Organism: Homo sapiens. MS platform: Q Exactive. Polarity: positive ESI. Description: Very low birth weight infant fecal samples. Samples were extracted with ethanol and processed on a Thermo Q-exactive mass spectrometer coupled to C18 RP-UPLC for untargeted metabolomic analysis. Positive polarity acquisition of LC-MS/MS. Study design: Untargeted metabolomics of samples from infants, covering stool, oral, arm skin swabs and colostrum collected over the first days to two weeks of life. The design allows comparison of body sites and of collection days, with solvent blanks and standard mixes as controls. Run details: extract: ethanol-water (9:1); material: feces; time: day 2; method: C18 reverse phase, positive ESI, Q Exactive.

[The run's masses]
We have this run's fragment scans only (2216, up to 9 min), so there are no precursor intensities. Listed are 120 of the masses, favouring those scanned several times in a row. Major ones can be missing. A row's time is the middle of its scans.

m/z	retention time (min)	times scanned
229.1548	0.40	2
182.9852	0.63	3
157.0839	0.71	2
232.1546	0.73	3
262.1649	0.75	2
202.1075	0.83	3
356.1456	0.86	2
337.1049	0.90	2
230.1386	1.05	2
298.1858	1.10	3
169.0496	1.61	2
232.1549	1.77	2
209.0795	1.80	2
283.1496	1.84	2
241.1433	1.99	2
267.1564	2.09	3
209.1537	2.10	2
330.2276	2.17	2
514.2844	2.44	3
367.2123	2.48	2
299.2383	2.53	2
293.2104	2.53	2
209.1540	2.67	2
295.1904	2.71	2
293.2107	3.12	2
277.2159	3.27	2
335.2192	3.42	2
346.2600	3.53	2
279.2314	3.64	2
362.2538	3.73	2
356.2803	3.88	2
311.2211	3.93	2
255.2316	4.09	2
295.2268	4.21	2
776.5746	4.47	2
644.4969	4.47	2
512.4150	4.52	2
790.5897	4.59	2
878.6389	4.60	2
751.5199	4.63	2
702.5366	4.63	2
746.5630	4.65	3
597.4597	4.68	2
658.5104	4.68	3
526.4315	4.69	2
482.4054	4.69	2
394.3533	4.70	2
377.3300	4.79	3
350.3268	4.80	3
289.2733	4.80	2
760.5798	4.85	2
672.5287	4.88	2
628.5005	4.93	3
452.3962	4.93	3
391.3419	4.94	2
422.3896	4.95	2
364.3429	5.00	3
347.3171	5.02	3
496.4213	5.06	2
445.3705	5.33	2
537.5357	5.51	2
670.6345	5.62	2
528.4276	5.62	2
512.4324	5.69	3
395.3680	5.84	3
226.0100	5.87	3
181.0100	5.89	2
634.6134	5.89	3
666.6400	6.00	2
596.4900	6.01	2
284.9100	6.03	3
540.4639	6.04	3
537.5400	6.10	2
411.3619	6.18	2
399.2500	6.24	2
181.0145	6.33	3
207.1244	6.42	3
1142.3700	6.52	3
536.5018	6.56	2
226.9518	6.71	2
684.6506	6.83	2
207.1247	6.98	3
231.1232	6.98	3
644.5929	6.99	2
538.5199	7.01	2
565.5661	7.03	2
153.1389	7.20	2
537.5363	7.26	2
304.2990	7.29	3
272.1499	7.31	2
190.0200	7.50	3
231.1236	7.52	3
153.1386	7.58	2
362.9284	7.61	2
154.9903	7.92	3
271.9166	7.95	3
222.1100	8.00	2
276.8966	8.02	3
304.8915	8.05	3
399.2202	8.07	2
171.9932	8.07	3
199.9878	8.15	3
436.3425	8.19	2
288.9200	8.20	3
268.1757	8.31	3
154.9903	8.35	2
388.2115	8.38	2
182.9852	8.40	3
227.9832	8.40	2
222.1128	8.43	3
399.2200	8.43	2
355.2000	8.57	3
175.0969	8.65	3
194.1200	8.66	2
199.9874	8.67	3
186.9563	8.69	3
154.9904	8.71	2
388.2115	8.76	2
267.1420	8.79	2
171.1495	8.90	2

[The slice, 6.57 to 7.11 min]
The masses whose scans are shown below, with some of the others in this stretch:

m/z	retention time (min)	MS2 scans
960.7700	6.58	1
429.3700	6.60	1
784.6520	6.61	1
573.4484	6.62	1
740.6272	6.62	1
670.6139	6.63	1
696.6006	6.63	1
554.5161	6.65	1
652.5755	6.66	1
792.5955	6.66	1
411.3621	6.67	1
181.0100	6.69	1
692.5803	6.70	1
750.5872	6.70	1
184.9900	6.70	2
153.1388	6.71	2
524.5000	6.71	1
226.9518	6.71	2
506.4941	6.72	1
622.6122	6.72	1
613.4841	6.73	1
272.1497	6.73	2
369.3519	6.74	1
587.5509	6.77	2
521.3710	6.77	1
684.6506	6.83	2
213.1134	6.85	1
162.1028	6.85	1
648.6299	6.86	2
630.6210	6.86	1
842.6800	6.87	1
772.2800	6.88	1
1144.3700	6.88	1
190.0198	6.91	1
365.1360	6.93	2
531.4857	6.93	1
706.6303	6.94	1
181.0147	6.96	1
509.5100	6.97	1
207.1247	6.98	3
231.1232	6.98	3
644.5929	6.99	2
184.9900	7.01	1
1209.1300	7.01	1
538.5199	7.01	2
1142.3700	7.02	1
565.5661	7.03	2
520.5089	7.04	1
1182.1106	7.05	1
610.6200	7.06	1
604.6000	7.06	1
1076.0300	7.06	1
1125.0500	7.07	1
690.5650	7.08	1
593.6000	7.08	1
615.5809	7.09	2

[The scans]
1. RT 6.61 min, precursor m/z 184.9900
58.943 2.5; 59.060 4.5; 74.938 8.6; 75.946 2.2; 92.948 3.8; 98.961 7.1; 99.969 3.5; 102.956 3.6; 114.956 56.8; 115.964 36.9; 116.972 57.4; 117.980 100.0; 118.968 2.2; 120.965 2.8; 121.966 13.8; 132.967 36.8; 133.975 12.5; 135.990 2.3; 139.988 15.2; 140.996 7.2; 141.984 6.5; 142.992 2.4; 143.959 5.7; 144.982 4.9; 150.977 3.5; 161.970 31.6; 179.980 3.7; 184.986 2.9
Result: Likely inorganic or metal-containing ion.

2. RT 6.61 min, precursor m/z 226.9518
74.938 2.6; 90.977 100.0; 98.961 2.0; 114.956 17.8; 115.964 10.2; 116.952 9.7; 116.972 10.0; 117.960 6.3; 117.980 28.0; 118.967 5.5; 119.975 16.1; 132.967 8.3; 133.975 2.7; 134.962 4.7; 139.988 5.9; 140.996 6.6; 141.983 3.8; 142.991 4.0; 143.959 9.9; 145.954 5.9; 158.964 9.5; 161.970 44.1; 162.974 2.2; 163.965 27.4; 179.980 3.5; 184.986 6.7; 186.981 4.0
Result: Likely salt cluster ion.

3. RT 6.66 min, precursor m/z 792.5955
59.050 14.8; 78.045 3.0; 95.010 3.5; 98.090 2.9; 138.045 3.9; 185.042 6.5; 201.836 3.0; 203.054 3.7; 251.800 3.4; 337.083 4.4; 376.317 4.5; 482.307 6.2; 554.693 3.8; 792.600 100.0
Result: Tentatively the lipid HexCer 38:2;O3 (C44H83NO9, [M+Na]+).
Peak assignments: m/z 792.600 precursor; m/z 482.307 C24H45NNaO7+; m/z 376.317 C22H43NNaO2+; m/z 203.054 C6H12NaO6+; m/z 185.042 C6H10NaO5+; m/z 95.010 C3H4NaO2+; m/z 59.050 C3H7O+

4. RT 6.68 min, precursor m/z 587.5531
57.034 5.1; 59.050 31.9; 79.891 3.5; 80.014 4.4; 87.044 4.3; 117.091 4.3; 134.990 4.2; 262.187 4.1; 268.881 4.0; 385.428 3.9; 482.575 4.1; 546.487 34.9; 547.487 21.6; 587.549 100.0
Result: Fragments with one fitting formula: 87.044 C4H7O2+, 59.050 C3H7O+, 57.034 C3H5O+.

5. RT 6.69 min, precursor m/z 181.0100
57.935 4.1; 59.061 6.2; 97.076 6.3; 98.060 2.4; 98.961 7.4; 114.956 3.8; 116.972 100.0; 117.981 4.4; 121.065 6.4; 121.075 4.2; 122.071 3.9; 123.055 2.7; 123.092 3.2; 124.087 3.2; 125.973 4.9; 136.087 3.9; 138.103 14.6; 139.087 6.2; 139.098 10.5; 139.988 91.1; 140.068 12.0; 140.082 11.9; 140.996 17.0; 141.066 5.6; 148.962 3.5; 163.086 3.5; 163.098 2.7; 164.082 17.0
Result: No confident match or formula.

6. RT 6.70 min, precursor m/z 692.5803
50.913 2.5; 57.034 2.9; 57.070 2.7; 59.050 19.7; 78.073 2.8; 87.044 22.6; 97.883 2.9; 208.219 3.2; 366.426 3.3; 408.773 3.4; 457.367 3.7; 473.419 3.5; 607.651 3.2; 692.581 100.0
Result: Ranked ion formulas (unconfirmed): C42H78NO6+, score 0.30. Fragments with one fitting formula: 87.044 C4H7O2+, 59.050 C3H7O+, 57.070 C4H9+, 57.034 C3H5O+.

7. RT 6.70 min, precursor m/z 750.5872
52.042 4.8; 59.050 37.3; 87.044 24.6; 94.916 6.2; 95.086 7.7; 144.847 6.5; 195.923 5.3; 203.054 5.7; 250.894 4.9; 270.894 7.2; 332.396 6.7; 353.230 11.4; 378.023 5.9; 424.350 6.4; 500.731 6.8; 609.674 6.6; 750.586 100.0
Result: Best ion formula, uncertain: C42H81NNaO8+. This scan alone may not settle the call.
Peak assignments: m/z 750.586 precursor; m/z 353.230 C18H34NaO5+; m/z 203.054 C6H12NaO6+; m/z 95.086 C7H11+; m/z 87.044 C4H7O2+; m/z 59.050 C3H7O+

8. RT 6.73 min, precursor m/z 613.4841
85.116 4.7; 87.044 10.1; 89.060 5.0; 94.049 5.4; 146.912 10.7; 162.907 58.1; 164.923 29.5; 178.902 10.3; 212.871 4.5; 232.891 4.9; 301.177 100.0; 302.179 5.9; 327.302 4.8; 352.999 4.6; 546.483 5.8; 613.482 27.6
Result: Fragments with one fitting formula: 89.060 C4H9O2+, 87.044 C4H7O2+.

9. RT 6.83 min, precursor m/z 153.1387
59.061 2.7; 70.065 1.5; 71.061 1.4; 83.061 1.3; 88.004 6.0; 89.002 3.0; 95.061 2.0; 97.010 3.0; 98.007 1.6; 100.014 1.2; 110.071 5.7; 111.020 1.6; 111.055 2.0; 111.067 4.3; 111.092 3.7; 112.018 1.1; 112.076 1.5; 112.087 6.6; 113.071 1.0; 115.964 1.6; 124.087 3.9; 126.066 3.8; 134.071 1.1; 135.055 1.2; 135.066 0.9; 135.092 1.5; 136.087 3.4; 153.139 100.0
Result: Best ion formula, uncertain: C9H17N2+. This scan alone may not settle the call.

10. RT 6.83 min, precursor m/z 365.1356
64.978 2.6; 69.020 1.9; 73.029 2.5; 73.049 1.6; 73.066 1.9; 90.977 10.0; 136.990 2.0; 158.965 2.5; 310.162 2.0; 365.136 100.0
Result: Best ion formula, uncertain: C20H22NaO5+. Another ion of the same compound would help confirm this.

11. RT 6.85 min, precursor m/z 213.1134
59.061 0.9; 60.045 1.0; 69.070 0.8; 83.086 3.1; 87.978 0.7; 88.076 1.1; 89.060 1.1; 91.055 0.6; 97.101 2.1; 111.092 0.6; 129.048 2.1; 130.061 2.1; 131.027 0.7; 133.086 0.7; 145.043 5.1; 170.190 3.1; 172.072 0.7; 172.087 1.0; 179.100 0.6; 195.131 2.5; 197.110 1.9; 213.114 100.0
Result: Best ion formula, uncertain: C12H13N4+. Another ion of the same compound would help confirm this.

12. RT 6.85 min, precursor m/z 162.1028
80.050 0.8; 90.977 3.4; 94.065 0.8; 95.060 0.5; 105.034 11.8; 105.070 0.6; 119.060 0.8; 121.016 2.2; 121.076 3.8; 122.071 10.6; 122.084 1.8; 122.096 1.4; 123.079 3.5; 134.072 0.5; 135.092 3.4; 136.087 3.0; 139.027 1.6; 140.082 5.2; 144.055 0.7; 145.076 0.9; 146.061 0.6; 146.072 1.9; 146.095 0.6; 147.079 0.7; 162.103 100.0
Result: The ion is C9H12N3+.
Peak assignments: m/z 162.103 precursor; m/z 146.072 C8H8N3+ (CH4 lost); m/z 145.076 C9H9N2+ (NH3 lost); m/z 136.087 C7H10N3+ (C2H2 lost); m/z 135.092 C8H11N2+ (HCN lost); m/z 134.072 C7H8N3+ (C2H4 lost); m/z 123.079 C6H9N3+•; m/z 122.096 C8H12N+ (CN2 lost); m/z 122.084 C7H10N2+•; m/z 122.071 C6H8N3+ (C3H4 lost); m/z 121.076 C7H9N2+ (C2H3N lost); m/z 119.060 C7H7N2+ (C2H5N lost); m/z 105.070 C8H9+ (CH3N3 lost); m/z 95.060 C5H7N2+ (C4H5N lost); m/z 94.065 C6H8N+ (C3H4N2 lost); m/z 80.050 C5H6N+ (C4H6N2 lost)

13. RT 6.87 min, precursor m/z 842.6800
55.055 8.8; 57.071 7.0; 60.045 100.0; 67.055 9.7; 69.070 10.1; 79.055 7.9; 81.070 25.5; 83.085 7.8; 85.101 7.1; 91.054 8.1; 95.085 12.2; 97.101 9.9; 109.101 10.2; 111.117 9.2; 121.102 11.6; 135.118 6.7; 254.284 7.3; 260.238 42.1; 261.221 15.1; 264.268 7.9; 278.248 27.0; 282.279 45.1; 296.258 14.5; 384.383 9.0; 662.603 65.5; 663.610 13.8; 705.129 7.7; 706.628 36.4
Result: Fragments with one fitting formula: 135.118 C10H15+, 121.102 C9H13+, 111.117 C8H15+, 109.101 C8H13+, 97.101 C7H13+, 95.085 C7H11+, 91.054 C7H7+, 85.101 C6H13+, 83.085 C6H11+, 81.070 C6H9+, 79.055 C6H7+, 69.070 C5H9+, 67.055 C5H7+, 60.045 C2H6NO+, 57.071 C4H9+, 55.055 C4H7+.

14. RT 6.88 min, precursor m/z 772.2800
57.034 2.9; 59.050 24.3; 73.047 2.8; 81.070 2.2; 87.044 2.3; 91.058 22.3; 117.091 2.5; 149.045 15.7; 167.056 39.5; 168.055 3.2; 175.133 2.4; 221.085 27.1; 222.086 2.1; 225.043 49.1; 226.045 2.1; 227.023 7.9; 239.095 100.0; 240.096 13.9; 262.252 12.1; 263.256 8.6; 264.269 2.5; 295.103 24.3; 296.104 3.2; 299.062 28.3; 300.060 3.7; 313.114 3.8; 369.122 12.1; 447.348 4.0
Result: Likely siloxane background ion.

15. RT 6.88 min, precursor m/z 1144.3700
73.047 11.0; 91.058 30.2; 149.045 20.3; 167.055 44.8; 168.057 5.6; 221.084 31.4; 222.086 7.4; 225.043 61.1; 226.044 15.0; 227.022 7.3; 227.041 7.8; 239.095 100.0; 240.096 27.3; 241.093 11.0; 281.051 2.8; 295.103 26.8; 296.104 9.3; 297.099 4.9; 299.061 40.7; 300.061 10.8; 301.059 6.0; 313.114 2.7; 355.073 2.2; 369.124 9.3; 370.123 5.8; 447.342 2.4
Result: Likely siloxane background ion.

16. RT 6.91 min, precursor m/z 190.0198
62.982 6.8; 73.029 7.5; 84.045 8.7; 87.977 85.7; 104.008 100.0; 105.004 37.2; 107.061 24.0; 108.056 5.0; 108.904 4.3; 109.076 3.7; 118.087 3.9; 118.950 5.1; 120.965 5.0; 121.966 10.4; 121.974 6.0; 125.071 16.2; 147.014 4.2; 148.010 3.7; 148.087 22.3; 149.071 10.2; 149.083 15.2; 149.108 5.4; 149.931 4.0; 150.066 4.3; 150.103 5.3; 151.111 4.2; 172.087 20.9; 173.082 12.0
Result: No annotation.

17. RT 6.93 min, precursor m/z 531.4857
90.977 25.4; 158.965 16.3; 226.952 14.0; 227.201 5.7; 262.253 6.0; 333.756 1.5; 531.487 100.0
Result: The ion is C32H64N2NaO2+. Another ion of the same compound would help confirm this.

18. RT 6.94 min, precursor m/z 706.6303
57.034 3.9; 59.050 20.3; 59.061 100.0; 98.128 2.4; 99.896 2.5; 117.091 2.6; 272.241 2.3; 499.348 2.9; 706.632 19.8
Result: The ion is C42H85NNaO5+. Another ion of the same compound would help confirm this. Some main peaks are unassigned, so the spectrum may be mixed.

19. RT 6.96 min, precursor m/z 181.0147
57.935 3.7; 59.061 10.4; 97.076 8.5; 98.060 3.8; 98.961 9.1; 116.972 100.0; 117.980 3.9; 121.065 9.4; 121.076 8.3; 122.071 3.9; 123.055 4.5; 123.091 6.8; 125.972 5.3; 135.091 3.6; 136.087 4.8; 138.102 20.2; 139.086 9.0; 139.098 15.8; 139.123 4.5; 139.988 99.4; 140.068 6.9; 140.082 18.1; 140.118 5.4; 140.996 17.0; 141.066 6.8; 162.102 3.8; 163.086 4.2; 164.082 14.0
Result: Reads as nickel adduct ion (NiC6H9N3+).

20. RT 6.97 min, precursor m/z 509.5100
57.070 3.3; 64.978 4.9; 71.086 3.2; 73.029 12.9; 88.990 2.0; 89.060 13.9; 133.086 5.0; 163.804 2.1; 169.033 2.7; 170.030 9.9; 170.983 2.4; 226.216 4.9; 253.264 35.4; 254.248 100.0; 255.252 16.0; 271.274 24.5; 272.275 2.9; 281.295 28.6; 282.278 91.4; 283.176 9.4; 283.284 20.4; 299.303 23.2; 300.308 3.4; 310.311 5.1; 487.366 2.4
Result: Fragments with one fitting formula: 89.060 C4H9O2+, 73.029 C3H5O2+.

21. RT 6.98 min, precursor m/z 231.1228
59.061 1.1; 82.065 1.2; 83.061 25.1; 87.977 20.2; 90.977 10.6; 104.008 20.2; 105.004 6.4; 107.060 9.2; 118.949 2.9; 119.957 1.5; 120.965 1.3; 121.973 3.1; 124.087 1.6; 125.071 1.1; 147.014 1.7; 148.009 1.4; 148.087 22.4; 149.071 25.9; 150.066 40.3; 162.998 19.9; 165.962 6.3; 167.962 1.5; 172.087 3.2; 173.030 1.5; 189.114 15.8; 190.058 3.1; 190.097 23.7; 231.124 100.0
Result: Best ion formula, uncertain: C12H15N4O+. This scan alone may not settle the call.
Peak assignments: m/z 231.124 precursor; m/z 190.097 C10H12N3O+ (C2H3N lost); m/z 189.114 C10H13N4+ (C2H2O lost); m/z 172.087 C10H10N3+ (C2H5NO lost); m/z 150.066 C7H8N3O+ (C5H7N lost); m/z 149.071 C8H9N2O+ (C4H6N2 lost); m/z 148.087 C8H10N3+ (C4H5NO lost); m/z 124.087 C6H10N3+; m/z 107.060 C6H7N2+; m/z 83.061 C4H7N2+

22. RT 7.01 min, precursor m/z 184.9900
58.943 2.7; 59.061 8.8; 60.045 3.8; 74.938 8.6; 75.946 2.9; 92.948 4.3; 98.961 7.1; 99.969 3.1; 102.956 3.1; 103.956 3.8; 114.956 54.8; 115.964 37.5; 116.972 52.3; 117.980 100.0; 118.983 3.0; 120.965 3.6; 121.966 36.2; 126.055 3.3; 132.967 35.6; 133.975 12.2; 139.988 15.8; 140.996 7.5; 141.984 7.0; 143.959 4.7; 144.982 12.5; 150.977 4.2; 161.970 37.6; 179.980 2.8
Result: Likely inorganic or metal-containing ion.

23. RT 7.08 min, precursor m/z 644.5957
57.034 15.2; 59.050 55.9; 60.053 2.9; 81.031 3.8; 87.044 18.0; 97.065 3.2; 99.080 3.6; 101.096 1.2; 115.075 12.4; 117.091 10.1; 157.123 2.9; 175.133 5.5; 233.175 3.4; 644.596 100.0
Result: Likely the lipid Cer 40:1;O2 (C40H79NO3, [M+Na]+). Another ion of the same compound would help confirm this.
Peak assignments: m/z 644.596 precursor; m/z 175.133 C9H19O3+; m/z 157.123 C9H17O2+; m/z 117.091 C6H13O2+; m/z 115.075 C6H11O2+; m/z 99.080 C6H11O+; m/z 97.065 C6H9O+; m/z 87.044 C4H7O2+; m/z 81.031 C3H6NaO+; m/z 59.050 C3H7O+; m/z 57.034 C3H5O+

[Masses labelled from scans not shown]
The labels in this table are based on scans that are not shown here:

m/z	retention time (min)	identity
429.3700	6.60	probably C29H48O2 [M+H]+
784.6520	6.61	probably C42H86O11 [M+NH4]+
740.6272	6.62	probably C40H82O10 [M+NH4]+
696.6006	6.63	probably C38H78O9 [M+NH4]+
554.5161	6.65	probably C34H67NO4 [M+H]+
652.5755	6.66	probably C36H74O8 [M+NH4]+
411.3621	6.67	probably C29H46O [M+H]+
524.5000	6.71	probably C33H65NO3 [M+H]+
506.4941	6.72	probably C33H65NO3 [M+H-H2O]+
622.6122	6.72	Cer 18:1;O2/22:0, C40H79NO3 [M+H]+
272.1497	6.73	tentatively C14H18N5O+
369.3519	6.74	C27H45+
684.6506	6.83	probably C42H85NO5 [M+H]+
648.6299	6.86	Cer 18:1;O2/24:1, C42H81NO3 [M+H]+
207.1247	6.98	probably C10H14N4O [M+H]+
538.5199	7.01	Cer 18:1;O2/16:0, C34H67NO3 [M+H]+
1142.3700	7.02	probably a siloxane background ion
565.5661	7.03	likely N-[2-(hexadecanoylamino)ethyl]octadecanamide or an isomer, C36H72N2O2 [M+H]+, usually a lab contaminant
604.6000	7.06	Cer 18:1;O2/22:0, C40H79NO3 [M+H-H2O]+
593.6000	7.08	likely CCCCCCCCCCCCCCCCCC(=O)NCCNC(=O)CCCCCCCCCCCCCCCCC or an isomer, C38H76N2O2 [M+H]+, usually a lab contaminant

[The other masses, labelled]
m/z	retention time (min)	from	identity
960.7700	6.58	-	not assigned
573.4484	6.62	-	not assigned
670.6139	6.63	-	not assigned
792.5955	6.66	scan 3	tentatively HexCer 38:2;O3, C44H83NO9 [M+Na]+
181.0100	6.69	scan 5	not assigned
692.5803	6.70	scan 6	not assigned
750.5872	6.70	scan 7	tentatively C42H81NNaO8+
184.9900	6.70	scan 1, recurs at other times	probably an inorganic or metal-containing ion (perhaps background, or a peak's tail)
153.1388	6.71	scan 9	tentatively C9H17N2+
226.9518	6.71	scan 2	probably a salt cluster ion
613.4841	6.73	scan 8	not assigned
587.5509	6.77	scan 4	not assigned
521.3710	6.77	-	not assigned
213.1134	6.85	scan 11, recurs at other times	tentatively C12H13N4+ (perhaps background, or a peak's tail)
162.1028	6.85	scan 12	C9H12N3+
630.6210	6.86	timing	probably [M+H-H2O]+ of the molecule that gives 648.6299 (Cer 18:1;O2/24:1)
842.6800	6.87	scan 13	not assigned
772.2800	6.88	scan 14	probably a siloxane background ion
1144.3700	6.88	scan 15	probably a siloxane background ion
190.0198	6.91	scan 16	not assigned
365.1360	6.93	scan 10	tentatively C20H22NaO5+
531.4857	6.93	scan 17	probably C32H64N2NaO2+
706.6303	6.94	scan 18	probably C42H85NNaO5+ (the spectrum may be mixed)
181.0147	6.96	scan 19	probably a nickel adduct ion
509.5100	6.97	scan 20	not assigned
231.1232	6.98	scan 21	tentatively C12H15N4O+
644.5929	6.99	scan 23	likely Cer 40:1;O2, C40H79NO3 [M+Na]+
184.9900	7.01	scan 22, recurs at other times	probably an inorganic or metal-containing ion (perhaps background, or a peak's tail)
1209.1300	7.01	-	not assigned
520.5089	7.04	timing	probably [M+H-H2O]+ of the molecule that gives 538.5199 (Cer 18:1;O2/16:0)
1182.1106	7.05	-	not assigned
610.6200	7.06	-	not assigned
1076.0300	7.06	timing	probably [2M+H]+ of the molecule that gives 538.5199 (Cer 18:1;O2/16:0)
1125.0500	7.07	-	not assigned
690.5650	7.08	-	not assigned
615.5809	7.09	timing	probably [M+Na]+ of the molecule that gives 593.6000 (C38H76N2O2), usually a lab contaminant

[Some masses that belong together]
- At 6.86 min, 2 masses probably come from one molecule, Cer 18:1;O2/24:1 (C42H81NO3): 648.6299 [M+H]+ and 630.6210 [M+H-H2O]+.
- At 7.01 min, 3 masses probably come from one molecule, Cer 18:1;O2/16:0 (C34H67NO3): 538.5199 [M+H]+, 520.5089 [M+H-H2O]+ and 1076.0300 [2M+H]+.
- At 7.08 min, 2 masses probably come from one molecule, likely CCCCCCCCCCCCCCCCCC(=O)NCCNC(=O)CCCCCCCCCCCCCCCCC or an isomer (C38H76N2O2), usually a lab contaminant: 593.6000 [M+H]+ and 615.5809 [M+Na]+.